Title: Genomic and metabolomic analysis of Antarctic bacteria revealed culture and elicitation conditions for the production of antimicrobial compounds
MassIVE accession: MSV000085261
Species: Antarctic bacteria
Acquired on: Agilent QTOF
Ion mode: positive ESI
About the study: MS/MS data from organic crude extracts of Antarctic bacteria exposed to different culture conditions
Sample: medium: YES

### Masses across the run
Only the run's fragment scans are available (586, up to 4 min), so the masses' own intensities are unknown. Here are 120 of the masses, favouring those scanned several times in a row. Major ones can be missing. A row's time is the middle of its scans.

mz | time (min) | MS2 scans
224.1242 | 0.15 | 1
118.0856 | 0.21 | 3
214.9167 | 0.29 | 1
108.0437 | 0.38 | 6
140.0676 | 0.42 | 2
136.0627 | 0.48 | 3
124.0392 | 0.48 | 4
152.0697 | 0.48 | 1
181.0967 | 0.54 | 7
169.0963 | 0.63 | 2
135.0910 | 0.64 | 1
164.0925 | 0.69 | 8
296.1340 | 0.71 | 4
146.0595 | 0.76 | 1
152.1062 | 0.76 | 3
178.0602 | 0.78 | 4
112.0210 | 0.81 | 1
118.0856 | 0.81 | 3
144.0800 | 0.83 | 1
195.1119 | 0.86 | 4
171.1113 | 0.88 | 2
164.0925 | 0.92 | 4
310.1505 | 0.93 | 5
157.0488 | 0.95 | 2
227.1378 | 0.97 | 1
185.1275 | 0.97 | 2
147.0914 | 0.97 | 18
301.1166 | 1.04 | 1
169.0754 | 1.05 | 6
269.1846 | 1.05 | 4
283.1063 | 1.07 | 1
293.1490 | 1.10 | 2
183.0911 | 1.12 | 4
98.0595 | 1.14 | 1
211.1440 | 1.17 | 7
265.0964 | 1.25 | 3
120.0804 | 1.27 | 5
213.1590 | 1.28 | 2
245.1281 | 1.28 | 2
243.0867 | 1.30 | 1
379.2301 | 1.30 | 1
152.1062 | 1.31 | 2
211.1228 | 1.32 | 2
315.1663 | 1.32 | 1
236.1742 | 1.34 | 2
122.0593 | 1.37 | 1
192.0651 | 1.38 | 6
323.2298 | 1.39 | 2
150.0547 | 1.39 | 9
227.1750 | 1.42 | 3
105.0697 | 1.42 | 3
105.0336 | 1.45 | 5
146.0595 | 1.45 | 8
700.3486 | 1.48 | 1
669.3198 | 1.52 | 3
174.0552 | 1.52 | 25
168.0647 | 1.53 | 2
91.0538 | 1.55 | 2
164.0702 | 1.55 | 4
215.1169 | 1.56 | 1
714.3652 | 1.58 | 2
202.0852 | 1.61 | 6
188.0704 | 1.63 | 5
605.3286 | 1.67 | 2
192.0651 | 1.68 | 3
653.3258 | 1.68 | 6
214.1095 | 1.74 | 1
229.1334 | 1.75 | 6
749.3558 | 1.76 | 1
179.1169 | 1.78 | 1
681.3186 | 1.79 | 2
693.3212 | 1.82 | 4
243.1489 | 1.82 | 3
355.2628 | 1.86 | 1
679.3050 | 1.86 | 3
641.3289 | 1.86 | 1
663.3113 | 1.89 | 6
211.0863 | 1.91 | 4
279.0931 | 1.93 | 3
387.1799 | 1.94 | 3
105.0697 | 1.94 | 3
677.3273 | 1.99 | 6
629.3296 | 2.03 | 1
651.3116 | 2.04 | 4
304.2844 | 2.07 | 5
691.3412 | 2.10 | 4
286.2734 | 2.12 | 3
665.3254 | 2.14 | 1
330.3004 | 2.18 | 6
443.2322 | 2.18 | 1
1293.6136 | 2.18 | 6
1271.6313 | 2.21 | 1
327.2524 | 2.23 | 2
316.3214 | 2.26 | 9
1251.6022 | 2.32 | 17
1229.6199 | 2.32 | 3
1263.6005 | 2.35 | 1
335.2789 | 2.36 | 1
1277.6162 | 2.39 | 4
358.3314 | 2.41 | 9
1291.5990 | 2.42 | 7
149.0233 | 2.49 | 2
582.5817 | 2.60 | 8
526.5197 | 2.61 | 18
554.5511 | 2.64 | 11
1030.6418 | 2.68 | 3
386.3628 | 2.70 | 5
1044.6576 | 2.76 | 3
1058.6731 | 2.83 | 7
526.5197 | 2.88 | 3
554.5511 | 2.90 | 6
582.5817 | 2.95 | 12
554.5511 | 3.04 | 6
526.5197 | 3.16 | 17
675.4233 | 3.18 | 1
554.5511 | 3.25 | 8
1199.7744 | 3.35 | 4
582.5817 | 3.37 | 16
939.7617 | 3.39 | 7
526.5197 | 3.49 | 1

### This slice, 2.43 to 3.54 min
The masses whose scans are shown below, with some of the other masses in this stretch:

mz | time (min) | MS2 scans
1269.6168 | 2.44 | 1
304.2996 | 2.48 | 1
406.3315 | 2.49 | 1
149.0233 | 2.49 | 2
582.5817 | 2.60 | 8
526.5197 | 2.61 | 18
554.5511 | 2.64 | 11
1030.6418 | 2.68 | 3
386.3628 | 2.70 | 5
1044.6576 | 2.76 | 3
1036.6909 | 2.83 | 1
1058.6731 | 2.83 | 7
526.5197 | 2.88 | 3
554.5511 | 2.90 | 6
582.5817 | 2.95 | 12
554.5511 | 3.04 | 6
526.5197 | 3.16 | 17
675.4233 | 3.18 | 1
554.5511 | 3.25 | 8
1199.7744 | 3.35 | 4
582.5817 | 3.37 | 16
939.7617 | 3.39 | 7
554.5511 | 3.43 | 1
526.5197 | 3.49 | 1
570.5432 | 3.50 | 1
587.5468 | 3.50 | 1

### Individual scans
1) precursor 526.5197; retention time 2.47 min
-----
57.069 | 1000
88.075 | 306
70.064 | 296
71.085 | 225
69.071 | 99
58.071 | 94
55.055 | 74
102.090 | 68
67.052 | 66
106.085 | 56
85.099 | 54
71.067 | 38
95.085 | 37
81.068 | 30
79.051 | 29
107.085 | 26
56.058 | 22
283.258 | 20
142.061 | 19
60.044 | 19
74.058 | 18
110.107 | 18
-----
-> Composition C33H68NO3+; not identified further.
Peaks: m/z 85.099 C6H13+ | m/z 71.085 C5H11+ | m/z 69.071 C5H9+ | m/z 57.069 C4H9+ | m/z 55.055 C4H7+

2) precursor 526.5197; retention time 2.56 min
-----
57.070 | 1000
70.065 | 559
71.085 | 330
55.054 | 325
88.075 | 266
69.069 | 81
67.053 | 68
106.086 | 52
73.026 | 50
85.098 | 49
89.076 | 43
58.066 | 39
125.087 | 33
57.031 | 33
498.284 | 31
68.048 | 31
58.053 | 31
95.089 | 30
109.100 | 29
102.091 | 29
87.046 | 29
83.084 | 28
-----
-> Composition C33H68NO3+; not identified further.
Peaks: m/z 71.085 C5H11+ | m/z 69.069 C5H9+ | m/z 67.053 C5H7+ | m/z 57.070 C4H9+ | m/z 55.054 C4H7+

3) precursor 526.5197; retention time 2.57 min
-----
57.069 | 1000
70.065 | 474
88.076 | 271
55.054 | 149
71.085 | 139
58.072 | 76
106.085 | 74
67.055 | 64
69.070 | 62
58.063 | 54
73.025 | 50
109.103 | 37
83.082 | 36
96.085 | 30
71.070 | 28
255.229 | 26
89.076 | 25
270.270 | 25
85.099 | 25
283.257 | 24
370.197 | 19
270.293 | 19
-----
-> Composition C33H68NO3+; not identified further.
Peaks: m/z 71.085 C5H11+ | m/z 69.070 C5H9+ | m/z 67.055 C5H7+ | m/z 57.069 C4H9+ | m/z 55.054 C4H7+

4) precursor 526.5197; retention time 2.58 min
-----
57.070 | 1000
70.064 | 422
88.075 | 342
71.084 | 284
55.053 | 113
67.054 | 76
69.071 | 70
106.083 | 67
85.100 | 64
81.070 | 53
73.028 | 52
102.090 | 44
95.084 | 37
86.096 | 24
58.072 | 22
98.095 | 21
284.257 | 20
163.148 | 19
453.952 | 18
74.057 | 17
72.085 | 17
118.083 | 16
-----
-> Composition C33H68NO3+; not identified further.
Peaks: m/z 85.100 C6H13+ | m/z 81.070 C6H9+ | m/z 73.028 C3H5O2+ | m/z 71.084 C5H11+ | m/z 67.054 C5H7+ | m/z 57.070 C4H9+ | m/z 55.053 C4H7+

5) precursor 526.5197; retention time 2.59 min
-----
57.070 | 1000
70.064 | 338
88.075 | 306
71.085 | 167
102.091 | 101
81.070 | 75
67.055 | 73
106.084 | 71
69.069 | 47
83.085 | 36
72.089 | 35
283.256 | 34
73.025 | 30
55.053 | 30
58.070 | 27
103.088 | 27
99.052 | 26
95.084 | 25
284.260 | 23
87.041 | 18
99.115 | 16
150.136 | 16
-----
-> Composition C33H68NO3+; not identified further.
Peaks: m/z 81.070 C6H9+ | m/z 71.085 C5H11+ | m/z 69.069 C5H9+ | m/z 67.055 C5H7+ | m/z 57.070 C4H9+

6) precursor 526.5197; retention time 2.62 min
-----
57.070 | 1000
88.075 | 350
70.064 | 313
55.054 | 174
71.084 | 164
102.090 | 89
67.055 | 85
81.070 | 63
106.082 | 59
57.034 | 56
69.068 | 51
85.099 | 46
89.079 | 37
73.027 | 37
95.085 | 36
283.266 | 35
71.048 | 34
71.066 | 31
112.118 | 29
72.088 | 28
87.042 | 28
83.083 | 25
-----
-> Composition C33H68NO3+; not identified further.
Peaks: m/z 81.070 C6H9+ | m/z 71.084 C5H11+ | m/z 69.068 C5H9+ | m/z 67.055 C5H7+ | m/z 57.070 C4H9+ | m/z 57.034 C3H5O+ | m/z 55.054 C4H7+

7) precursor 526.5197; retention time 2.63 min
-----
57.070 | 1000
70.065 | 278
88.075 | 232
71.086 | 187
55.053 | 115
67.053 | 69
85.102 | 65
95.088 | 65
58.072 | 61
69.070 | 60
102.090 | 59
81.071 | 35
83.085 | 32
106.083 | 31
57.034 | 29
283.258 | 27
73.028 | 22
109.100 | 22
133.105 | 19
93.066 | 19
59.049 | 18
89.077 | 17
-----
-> Composition C33H68NO3+; not identified further.
Peaks: m/z 85.102 C6H13+ | m/z 71.086 C5H11+ | m/z 69.070 C5H9+ | m/z 67.053 C5H7+ | m/z 57.070 C4H9+ | m/z 55.053 C4H7+

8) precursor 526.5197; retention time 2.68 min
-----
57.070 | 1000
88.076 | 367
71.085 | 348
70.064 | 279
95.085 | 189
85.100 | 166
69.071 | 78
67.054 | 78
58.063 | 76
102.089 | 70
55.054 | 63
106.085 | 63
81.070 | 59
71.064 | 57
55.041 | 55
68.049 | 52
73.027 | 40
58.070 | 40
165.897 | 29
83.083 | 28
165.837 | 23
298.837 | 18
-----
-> Composition C33H68NO3+; not identified further.
Peaks: m/z 95.085 C7H11+ | m/z 85.100 C6H13+ | m/z 81.070 C6H9+ | m/z 73.027 C3H5O2+ | m/z 71.085 C5H11+ | m/z 69.071 C5H9+ | m/z 67.054 C5H7+ | m/z 57.070 C4H9+ | m/z 55.054 C4H7+

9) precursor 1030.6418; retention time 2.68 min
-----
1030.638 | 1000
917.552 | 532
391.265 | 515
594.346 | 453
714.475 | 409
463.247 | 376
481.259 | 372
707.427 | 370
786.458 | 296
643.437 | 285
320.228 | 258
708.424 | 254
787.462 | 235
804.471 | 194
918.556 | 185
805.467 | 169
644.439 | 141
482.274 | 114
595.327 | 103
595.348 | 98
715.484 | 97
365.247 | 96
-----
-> Ion C51H89N7NaO13+, likely [M+Na]+ of C51H89N7O13; structure open.
Ranked candidates for C51H89N7O13 [M+Na]+: CCC(C)C1NC(=O)C(CC(C)C)NC(=O)C(CC(=O)O)NC(=O)C(C(C)C)NC(=O)C(CC(C)C)NC(=O)C(CC(C)C)NC(=O)C(CCC(=O)O)NC(=O)CC(CCCCCCCC(C)C)OC1=O (0.10) | CCC(C)CCCCCCC1CC(=O)NC(CCC(=O)O)C(=O)NC(CC(C)C)C(=O)NC(CC(C)C)C(=O)NC(C(C)C)C(=O)NC(CC(=O)O)C(=O)NC(CC(C)C)C(=O)NC(C(C)CC)C(=O)O1 (0.04) | Surfactin A, CC(C)CCCCCCCC1CC(=O)NC(CCC(=O)O)C(=O)NC(CC(C)C)C(=O)NC(CC(C)C)C(=O)NC(C(C)C)C(=O)NC(CC(=O)O)C(=O)NC(CC(C)C)C(=O)NC(CC(C)C)C(=O)O1 (0.04) | not listed (0.82)

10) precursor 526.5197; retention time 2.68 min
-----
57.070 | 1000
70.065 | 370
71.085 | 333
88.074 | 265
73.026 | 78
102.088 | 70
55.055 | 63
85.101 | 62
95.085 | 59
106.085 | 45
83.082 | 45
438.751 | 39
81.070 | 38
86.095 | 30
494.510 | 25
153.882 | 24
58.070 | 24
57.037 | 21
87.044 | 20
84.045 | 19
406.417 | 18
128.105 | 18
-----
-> Composition C33H68NO3+; not identified further.
Peaks: m/z 95.085 C7H11+ | m/z 85.101 C6H13+ | m/z 71.085 C5H11+ | m/z 57.070 C4H9+ | m/z 55.055 C4H7+

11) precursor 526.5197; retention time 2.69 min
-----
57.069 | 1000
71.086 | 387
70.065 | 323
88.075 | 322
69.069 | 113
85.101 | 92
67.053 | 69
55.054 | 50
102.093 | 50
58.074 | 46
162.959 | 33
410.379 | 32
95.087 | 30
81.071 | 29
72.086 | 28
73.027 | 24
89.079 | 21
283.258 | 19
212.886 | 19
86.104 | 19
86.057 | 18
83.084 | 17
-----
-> Composition C33H68NO3+; not identified further.
Peaks: m/z 85.101 C6H13+ | m/z 71.086 C5H11+ | m/z 69.069 C5H9+ | m/z 67.053 C5H7+ | m/z 57.069 C4H9+ | m/z 55.054 C4H7+

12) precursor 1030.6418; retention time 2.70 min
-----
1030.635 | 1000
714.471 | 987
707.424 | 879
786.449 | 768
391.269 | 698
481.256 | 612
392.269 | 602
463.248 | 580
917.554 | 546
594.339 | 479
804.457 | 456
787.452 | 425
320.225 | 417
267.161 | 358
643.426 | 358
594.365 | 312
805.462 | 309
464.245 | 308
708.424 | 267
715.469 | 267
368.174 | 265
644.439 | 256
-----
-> Tentatively Digyalipopeptide A, CC(C)CCCCCCCCCC1CC(=O)NC(CCC(=O)O)C(=O)NC(C(C)C)C(=O)NC(CC(=O)O)C(=O)NC(CC(C)C)C(=O)NC(C(C)C)C(=O)NC(CC(C)C)C(=O)NC(C(C)C)C(=O)O1 or a related isomer (C51H89N7O13, [M+Na]+).
Peaks: m/z 1030.635 precursor | m/z 267.161 C16H19N4+

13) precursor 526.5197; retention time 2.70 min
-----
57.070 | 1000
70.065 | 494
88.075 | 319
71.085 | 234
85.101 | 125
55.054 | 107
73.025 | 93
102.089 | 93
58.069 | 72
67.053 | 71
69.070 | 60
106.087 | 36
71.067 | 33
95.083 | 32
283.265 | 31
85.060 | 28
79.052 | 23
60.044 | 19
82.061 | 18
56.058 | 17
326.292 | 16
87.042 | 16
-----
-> Composition C33H68NO3+; not identified further.
Peaks: m/z 85.101 C6H13+ | m/z 71.085 C5H11+ | m/z 69.070 C5H9+ | m/z 67.053 C5H7+ | m/z 57.070 C4H9+ | m/z 55.054 C4H7+

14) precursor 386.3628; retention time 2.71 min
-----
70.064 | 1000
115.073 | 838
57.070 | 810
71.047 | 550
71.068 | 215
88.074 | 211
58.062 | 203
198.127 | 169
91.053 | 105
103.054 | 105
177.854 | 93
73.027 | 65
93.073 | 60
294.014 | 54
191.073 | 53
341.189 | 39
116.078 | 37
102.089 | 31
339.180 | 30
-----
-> Tentative composition C23H48NO3+. This scan alone may not settle the call.
Peaks: m/z 115.073 C6H11O2+ | m/z 103.054 C8H7+ | m/z 91.053 C7H7+ | m/z 88.074 C4H10NO+ | m/z 73.027 C3H5O2+ | m/z 70.064 C4H8N+ | m/z 57.070 C4H9+

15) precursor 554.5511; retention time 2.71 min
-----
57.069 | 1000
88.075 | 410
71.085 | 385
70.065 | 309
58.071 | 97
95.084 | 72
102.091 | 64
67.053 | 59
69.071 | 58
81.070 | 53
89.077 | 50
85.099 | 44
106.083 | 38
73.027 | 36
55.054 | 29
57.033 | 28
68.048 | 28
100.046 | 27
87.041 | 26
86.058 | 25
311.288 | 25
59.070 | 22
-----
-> Tentative composition C35H72NO3+.
Peaks: m/z 95.084 C7H11+ | m/z 85.099 C6H13+ | m/z 81.070 C6H9+ | m/z 71.085 C5H11+ | m/z 69.071 C5H9+ | m/z 67.053 C5H7+ | m/z 57.069 C4H9+

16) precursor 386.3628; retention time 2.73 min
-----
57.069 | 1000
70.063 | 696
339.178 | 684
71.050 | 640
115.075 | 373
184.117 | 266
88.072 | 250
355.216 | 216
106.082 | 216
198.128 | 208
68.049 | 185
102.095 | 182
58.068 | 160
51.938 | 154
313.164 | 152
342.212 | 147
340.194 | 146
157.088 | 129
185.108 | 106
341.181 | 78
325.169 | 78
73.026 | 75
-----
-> Tentative composition C23H48NO3+.

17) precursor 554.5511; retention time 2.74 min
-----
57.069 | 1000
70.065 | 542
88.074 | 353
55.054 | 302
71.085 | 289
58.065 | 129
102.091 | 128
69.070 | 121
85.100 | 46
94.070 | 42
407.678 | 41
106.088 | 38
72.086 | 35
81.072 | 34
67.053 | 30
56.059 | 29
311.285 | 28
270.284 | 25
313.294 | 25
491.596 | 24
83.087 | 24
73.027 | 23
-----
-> Tentative composition C35H72NO3+.
Peaks: m/z 85.100 C6H13+ | m/z 71.085 C5H11+ | m/z 69.070 C5H9+ | m/z 57.069 C4H9+ | m/z 55.054 C4H7+

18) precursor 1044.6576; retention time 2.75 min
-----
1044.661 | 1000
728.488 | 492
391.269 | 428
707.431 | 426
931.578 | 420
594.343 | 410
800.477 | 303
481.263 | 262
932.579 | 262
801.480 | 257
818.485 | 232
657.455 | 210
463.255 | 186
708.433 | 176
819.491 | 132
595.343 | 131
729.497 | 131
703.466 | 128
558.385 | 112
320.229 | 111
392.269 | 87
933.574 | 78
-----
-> Ion C52H91N7NaO13+, likely [M+Na]+ of C52H91N7O13; structure open. Likely class: Peptidomimetics.
Ranked candidates for C52H91N7O13 [M+Na]+: CCC(C)C1NC(=O)C(CC(C)C)NC(=O)C(CC(=O)O)NC(=O)C(C(C)C)NC(=O)C(CC(C)C)NC(=O)C(CC(C)C)NC(=O)C(CCC(=O)O)NC(=O)CC(CCCCCCCCC(C)C)OC1=O (0.09) | CCC(C)CCCCCCCC1CC(=O)NC(CCC(=O)O)C(=O)NC(CC(C)C)C(=O)NC(CC(C)C)C(=O)NC(C(C)C)C(=O)NC(CC(=O)O)C(=O)NC(CC(C)C)C(=O)NC(CC(C)C)C(=O)O1 (0.06) | Surfactin B, CC(C)CCCCCCCCC1CC(=O)NC(CCC(=O)O)C(=O)NC(CC(C)C)C(=O)NC(CC(C)C)C(=O)NC(C(C)C)C(=O)NC(CC(=O)O)C(=O)NC(CC(C)C)C(=O)NC(CC(C)C)C(=O)O1 (0.04) | not listed (0.81)

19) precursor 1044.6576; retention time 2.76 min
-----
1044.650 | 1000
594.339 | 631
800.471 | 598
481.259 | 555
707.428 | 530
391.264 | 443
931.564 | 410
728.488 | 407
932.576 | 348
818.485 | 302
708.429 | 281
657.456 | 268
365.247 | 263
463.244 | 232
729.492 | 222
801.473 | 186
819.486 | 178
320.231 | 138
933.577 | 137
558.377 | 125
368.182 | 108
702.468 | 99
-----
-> Tentatively CCC(C)CCCCCCCCC1CC(=O)NC(CCC(=O)O)C(=O)NC(CC(C)C)C(=O)NC(CC(C)C)C(=O)NC(C(C)C)C(=O)NC(CC(=O)O)C(=O)NC(CC(C)C)C(=O)NC(C(C)C)C(=O)O1 or a related isomer (C52H91N7O13, [M+Na]+). Likely class: Peptidomimetics.

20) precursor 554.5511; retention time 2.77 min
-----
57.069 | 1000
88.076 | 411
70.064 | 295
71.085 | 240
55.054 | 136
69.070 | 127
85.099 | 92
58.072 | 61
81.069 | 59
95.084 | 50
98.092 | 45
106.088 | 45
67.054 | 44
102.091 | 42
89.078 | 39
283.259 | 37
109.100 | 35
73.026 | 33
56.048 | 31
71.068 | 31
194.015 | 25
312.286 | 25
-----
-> Tentative composition C35H72NO3+.
Peaks: m/z 95.084 C7H11+ | m/z 85.099 C6H13+ | m/z 81.069 C6H9+ | m/z 71.085 C5H11+ | m/z 69.070 C5H9+ | m/z 67.054 C5H7+ | m/z 57.069 C4H9+ | m/z 55.054 C4H7+

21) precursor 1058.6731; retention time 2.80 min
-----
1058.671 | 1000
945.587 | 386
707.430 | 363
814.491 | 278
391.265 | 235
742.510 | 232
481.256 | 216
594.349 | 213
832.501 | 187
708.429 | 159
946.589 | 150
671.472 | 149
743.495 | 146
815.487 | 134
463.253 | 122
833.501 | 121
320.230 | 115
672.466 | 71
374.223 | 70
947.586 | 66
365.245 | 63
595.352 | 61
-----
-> Tentatively CC(C)CCCCCCCCCCC1OC(=O)C(CC(C)C)NC(=O)C(CC(C)C)NC(=O)C(CC(=O)O)NC(=O)C(C(C)C)NC(=O)C(CC(C)C)NC(=O)C(CC(C)C)NC(=O)C(CCC(=O)O)NC1=O or a related isomer (C53H93N7O13, [M+Na]+). Likely class: Peptidomimetics.

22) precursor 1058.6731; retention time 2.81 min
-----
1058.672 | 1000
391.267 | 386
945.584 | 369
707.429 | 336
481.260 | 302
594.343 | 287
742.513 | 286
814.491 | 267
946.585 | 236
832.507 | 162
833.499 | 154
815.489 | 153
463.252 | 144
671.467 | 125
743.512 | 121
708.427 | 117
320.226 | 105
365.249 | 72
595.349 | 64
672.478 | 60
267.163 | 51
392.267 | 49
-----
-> Tentatively CC(C)CCCCCCCCCCC1OC(=O)C(CC(C)C)NC(=O)C(CC(C)C)NC(=O)C(CC(=O)O)NC(=O)C(C(C)C)NC(=O)C(CC(C)C)NC(=O)C(CC(C)C)NC(=O)C(CCC(=O)O)NC1=O or a related isomer (C53H93N7O13, [M+Na]+). Likely class: Peptidomimetics.
Peaks: m/z 1058.672 precursor | m/z 320.226 C13H30N5O4+ | m/z 267.163 C9H23N4O5+

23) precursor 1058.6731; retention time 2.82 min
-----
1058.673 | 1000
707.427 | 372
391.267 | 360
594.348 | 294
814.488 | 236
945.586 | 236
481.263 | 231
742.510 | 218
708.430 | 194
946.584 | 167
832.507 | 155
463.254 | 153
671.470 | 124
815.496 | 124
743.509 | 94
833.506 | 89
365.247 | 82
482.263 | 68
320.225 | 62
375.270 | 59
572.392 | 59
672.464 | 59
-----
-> Ion C53H93N7NaO13+, likely [M+Na]+ of C53H93N7O13; structure open. This scan alone may not settle the call.
Ranked candidates for C53H93N7O13 [M+Na]+: CC(C)CCCCCCCCCCC1OC(=O)C(CC(C)C)NC(=O)C(CC(C)C)NC(=O)C(CC(=O)O)NC(=O)C(C(C)C)NC(=O)C(CC(C)C)NC(=O)C(CC(C)C)NC(=O)C(CCC(=O)O)NC1=O (0.05) | Surfactin C, CC(C)CCCCCCCCCC1CC(O)=NC(CCC(=O)O)C(O)=NC(CC(C)C)C(O)=NC(CC(C)C)C(O)=NC(C(C)C)C(O)=NC(CC(=O)O)C(O)=NC(CC(C)C)C(O)=NC(CC(C)C)C(=O)O1 (0.05) | CCC(C)CCCCCCCCC1CC(O)=NC(CCC(=O)O)C(O)=NC(CC(C)C)C(O)=NC(CC(C)C)C(O)=NC(C(C)C)C(O)=NC(CC(=O)O)C(O)=NC(CC(C)C)C(O)=NC(CC(C)C)C(=O)O1 (0.03) | not listed (0.87)

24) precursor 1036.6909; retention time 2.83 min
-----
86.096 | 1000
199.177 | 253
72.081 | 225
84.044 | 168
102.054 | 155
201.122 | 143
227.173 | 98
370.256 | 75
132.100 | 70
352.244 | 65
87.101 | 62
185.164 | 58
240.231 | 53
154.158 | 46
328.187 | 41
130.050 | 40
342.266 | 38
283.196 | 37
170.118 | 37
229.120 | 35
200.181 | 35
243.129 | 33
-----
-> Appears at about the same time as scan 21, and together they fit one molecule, C53H93N7O13, as [M+Na]+ there and [M+H]+ here. That would make the ion C53H94N7O13+.
Peaks: m/z 240.231 C15H30NO+ | m/z 201.122 C9H17N2O3+ | m/z 185.164 C10H21N2O+ | m/z 154.158 C10H20N+ | m/z 130.050 C5H8NO3+ | m/z 102.054 C4H8NO2+ | m/z 86.096 C5H12N+ | m/z 84.044 C4H6NO+ | m/z 72.081 C4H10N+

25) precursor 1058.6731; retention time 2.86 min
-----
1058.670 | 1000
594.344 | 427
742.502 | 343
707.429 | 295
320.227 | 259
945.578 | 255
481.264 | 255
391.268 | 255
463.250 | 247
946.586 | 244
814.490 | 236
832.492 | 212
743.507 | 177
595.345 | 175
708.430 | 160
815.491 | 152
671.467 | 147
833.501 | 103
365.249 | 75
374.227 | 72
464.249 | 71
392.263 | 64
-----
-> Ion C53H93N7NaO13+, likely [M+Na]+ of C53H93N7O13; structure open. Likely class: Peptidomimetics. This scan alone may not settle the call.
Ranked candidates for C53H93N7O13 [M+Na]+: CC(C)CCCCCCCCCCC1OC(=O)C(CC(C)C)NC(=O)C(CC(C)C)NC(=O)C(CC(=O)O)NC(=O)C(C(C)C)NC(=O)C(CC(C)C)NC(=O)C(CC(C)C)NC(=O)C(CCC(=O)O)NC1=O (0.18) | CCCCCCCCCCCCC1CC(=O)NC(CCC(=O)O)C(=O)NC(CC(C)C)C(=O)NC(CC(C)C)C(=O)NC(C(C)C)C(=O)NC(CC(=O)O)C(=O)NC(CC(C)C)C(=O)NC(CC(C)C)C(=O)O1 (0.05) | CCC(C)CCCCCCCCC1CC(=O)NC(CCC(=O)O)C(=O)NC(CC(C)C)C(=O)NC(CC(C)C)C(=O)NC(C(C)C)C(=O)NC(CC(=O)O)C(=O)NC(CC(C)C)C(=O)NC(C(C)CC)C(=O)O1 (0.03) | Surfactin C, CC(C)CCCCCCCCCC1CC(O)=NC(CCC(=O)O)C(O)=NC(CC(C)C)C(O)=NC(CC(C)C)C(O)=NC(C(C)C)C(O)=NC(CC(=O)O)C(O)=NC(CC(C)C)C(O)=NC(CC(C)C)C(=O)O1 (0.03) | not listed (0.71)

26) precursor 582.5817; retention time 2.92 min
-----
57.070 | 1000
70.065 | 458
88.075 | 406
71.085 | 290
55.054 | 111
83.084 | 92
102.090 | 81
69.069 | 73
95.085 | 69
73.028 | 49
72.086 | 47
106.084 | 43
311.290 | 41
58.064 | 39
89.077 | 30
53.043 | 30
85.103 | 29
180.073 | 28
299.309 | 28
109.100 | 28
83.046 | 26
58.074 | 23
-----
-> Candidate ion formulas, none certain: C37H76NO3+, score 0.73. The first would be C37H75NO3 as [M+H]+. If C37H76NO3+: assigned product ions: 102.090 C5H12NO+, 95.085 C7H11+, 88.075 C4H10NO+, 83.084 C6H11+, 73.028 C3H5O2+, 71.085 C5H11+, 70.065 C4H8N+, 69.069 C5H9+, 57.070 C4H9+, 55.054 C4H7+.

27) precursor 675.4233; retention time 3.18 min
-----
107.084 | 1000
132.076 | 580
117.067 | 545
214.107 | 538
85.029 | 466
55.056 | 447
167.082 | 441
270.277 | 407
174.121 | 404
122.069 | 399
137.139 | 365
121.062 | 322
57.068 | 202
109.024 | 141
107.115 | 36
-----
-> Low-mass fragments fit 174.121 C7H16N3O2+, 85.029 C4H5O2+, 57.068 C4H9+, 55.056 C4H7+.

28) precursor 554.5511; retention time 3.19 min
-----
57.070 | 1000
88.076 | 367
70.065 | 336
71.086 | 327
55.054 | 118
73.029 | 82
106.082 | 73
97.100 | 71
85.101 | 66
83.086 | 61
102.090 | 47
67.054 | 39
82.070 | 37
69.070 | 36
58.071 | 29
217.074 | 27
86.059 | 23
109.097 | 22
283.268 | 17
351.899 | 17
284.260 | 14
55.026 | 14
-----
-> Tentative composition C35H72NO3+.
Peaks: m/z 97.100 C7H13+ | m/z 85.101 C6H13+ | m/z 83.086 C6H11+ | m/z 73.029 C3H5O2+ | m/z 71.086 C5H11+ | m/z 57.070 C4H9+ | m/z 55.054 C4H7+

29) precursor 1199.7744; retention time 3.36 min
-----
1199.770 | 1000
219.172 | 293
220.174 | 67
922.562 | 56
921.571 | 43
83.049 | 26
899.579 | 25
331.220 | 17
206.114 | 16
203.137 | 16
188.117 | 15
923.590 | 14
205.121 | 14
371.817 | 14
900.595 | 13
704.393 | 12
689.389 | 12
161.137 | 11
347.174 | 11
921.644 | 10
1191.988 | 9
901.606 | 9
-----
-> [M+Na]+ of C73H108O12, probably Antioxidant 1010, CC(C)(C)c1cc(CCC(=O)OCC(COC(=O)CCc2cc(C(C)(C)C)c(O)c(C(C)(C)C)c2)(COC(=O)CCc2cc(C(C)(C)C)c(O)c(C(C)(C)C)c2)COC(=O)CCc2cc(C(C)(C)C)c(O)c(C(C)(C)C)c2)cc(C(C)(C)C)c1O.
Ranked candidates for C73H108O12 [M+Na]+: Antioxidant 1010, CC(C)(C)c1cc(CCC(=O)OCC(COC(=O)CCc2cc(C(C)(C)C)c(O)c(C(C)(C)C)c2)(COC(=O)CCc2cc(C(C)(C)C)c(O)c(C(C)(C)C)c2)COC(=O)CCc2cc(C(C)(C)C)c(O)c(C(C)(C)C)c2)cc(C(C)(C)C)c1O (0.88) | not listed (0.12)
Peaks: m/z 1199.770 precursor | m/z 83.049 C5H7O+

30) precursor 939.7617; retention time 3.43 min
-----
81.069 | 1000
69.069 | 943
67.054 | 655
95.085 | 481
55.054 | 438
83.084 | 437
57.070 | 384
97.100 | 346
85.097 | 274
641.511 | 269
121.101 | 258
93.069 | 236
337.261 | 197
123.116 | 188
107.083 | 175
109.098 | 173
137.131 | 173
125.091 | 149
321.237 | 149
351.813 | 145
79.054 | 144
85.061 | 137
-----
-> Ion C57H104NaO8+, likely [M+Na]+ of C57H104O8; structure open.
Peaks: m/z 321.237 C18H34NaO3+ | m/z 123.116 C9H15+ | m/z 121.101 C9H13+ | m/z 97.100 C7H13+ | m/z 95.085 C7H11+ | m/z 93.069 C7H9+ | m/z 83.084 C6H11+ | m/z 81.069 C6H9+ | m/z 79.054 C6H7+ | m/z 69.069 C5H9+ | m/z 67.054 C5H7+ | m/z 57.070 C4H9+ | m/z 55.054 C4H7+

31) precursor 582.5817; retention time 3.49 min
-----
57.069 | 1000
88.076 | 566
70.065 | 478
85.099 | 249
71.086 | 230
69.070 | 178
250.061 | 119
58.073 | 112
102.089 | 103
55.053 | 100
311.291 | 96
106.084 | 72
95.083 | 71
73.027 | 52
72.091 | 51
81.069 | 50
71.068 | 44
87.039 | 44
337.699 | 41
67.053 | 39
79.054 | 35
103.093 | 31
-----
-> Candidate ion formulas, none certain: C37H76NO3+, score 0.72. The first would be C37H75NO3 as [M+H]+. If C37H76NO3+: peaks explained: 311.291 C20H39O2+, 88.076 C4H10NO+, 85.099 C6H13+, 81.069 C6H9+, 73.027 C3H5O2+, 71.086 C5H11+, 70.065 C4H8N+, 69.070 C5H9+, 57.069 C4H9+, 55.053 C4H7+.

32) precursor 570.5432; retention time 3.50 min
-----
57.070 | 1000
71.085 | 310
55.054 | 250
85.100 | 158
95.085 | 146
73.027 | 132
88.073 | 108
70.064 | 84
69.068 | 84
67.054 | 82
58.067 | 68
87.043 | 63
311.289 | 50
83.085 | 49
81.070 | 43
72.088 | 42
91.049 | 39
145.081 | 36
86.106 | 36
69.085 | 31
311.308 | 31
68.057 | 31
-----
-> Tentative composition C35H72NO4+.
Peaks: m/z 95.085 C7H11+ | m/z 87.043 C4H7O2+ | m/z 85.100 C6H13+ | m/z 83.085 C6H11+ | m/z 81.070 C6H9+ | m/z 73.027 C3H5O2+ | m/z 71.085 C5H11+ | m/z 70.064 C4H8N+ | m/z 69.068 C5H9+ | m/z 67.054 C5H7+ | m/z 57.070 C4H9+ | m/z 55.054 C4H7+

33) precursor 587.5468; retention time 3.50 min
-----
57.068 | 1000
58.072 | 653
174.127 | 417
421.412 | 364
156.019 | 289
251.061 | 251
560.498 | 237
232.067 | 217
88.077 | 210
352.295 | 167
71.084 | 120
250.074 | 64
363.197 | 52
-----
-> Composition C36H72N2NaO2+; not identified further. This ion alone may not settle the call.

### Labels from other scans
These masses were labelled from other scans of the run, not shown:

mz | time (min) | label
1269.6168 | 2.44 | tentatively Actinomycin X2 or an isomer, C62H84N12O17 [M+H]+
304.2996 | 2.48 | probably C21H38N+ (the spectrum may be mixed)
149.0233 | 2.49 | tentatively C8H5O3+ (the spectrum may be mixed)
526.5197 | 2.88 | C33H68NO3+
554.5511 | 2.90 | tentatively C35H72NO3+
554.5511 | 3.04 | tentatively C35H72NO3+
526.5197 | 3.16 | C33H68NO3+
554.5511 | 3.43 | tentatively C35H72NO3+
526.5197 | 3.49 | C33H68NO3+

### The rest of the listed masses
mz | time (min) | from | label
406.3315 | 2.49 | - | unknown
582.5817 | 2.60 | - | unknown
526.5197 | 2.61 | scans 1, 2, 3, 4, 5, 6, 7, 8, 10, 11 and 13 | C33H68NO3+
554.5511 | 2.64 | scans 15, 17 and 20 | tentatively C35H72NO3+
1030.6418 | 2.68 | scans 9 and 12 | tentatively Digyalipopeptide A or an isomer, C51H89N7O13 [M+Na]+
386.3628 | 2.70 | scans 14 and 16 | tentatively C23H48NO3+
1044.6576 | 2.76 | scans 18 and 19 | tentatively CCC(C)CCCCCCCCC1CC(=O)NC(CCC(=O)O)C(=O)NC(CC(C)C)C(=O)NC(CC(C)C)C(=O)NC(C(C)C)C(=O)NC(CC(=O)O)C(=O)NC(CC(C)C)C(=O)NC(C(C)C)C(=O)O1 or an isomer, C52H91N7O13 [M+Na]+
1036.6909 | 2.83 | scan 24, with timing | probably [M+H]+ of the molecule that gives 1058.6731 (C53H93N7O13)
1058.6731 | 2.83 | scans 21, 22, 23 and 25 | tentatively CC(C)CCCCCCCCCCC1OC(=O)C(CC(C)C)NC(=O)C(CC(C)C)NC(=O)C(CC(=O)O)NC(=O)C(C(C)C)NC(=O)C(CC(C)C)NC(=O)C(CC(C)C)NC(=O)C(CCC(=O)O)NC1=O or an isomer, C53H93N7O13 [M+Na]+
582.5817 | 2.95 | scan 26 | unknown
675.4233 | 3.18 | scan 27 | unknown
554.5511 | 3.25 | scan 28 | tentatively C35H72NO3+
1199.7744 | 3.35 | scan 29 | likely Antioxidant 1010, C73H108O12 [M+Na]+, usually a lab contaminant
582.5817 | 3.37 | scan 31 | unknown
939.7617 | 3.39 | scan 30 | probably C57H104O8 [M+Na]+
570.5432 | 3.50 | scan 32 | tentatively C35H72NO4+
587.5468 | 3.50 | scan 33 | probably C36H72N2NaO2+

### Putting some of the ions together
- At 2.83 min, 2 masses probably come from one molecule, tentatively CC(C)CCCCCCCCCCC1OC(=O)C(CC(C)C)NC(=O)C(CC(C)C)NC(=O)C(CC(=O)O)NC(=O)C(C(C)C)NC(=O)C(CC(C)C)NC(=O)C(CC(C)C)NC(=O)C(CCC(=O)O)NC1=O or an isomer (C53H93N7O13): 1058.6731 [M+Na]+ and 1036.6909 [M+H]+.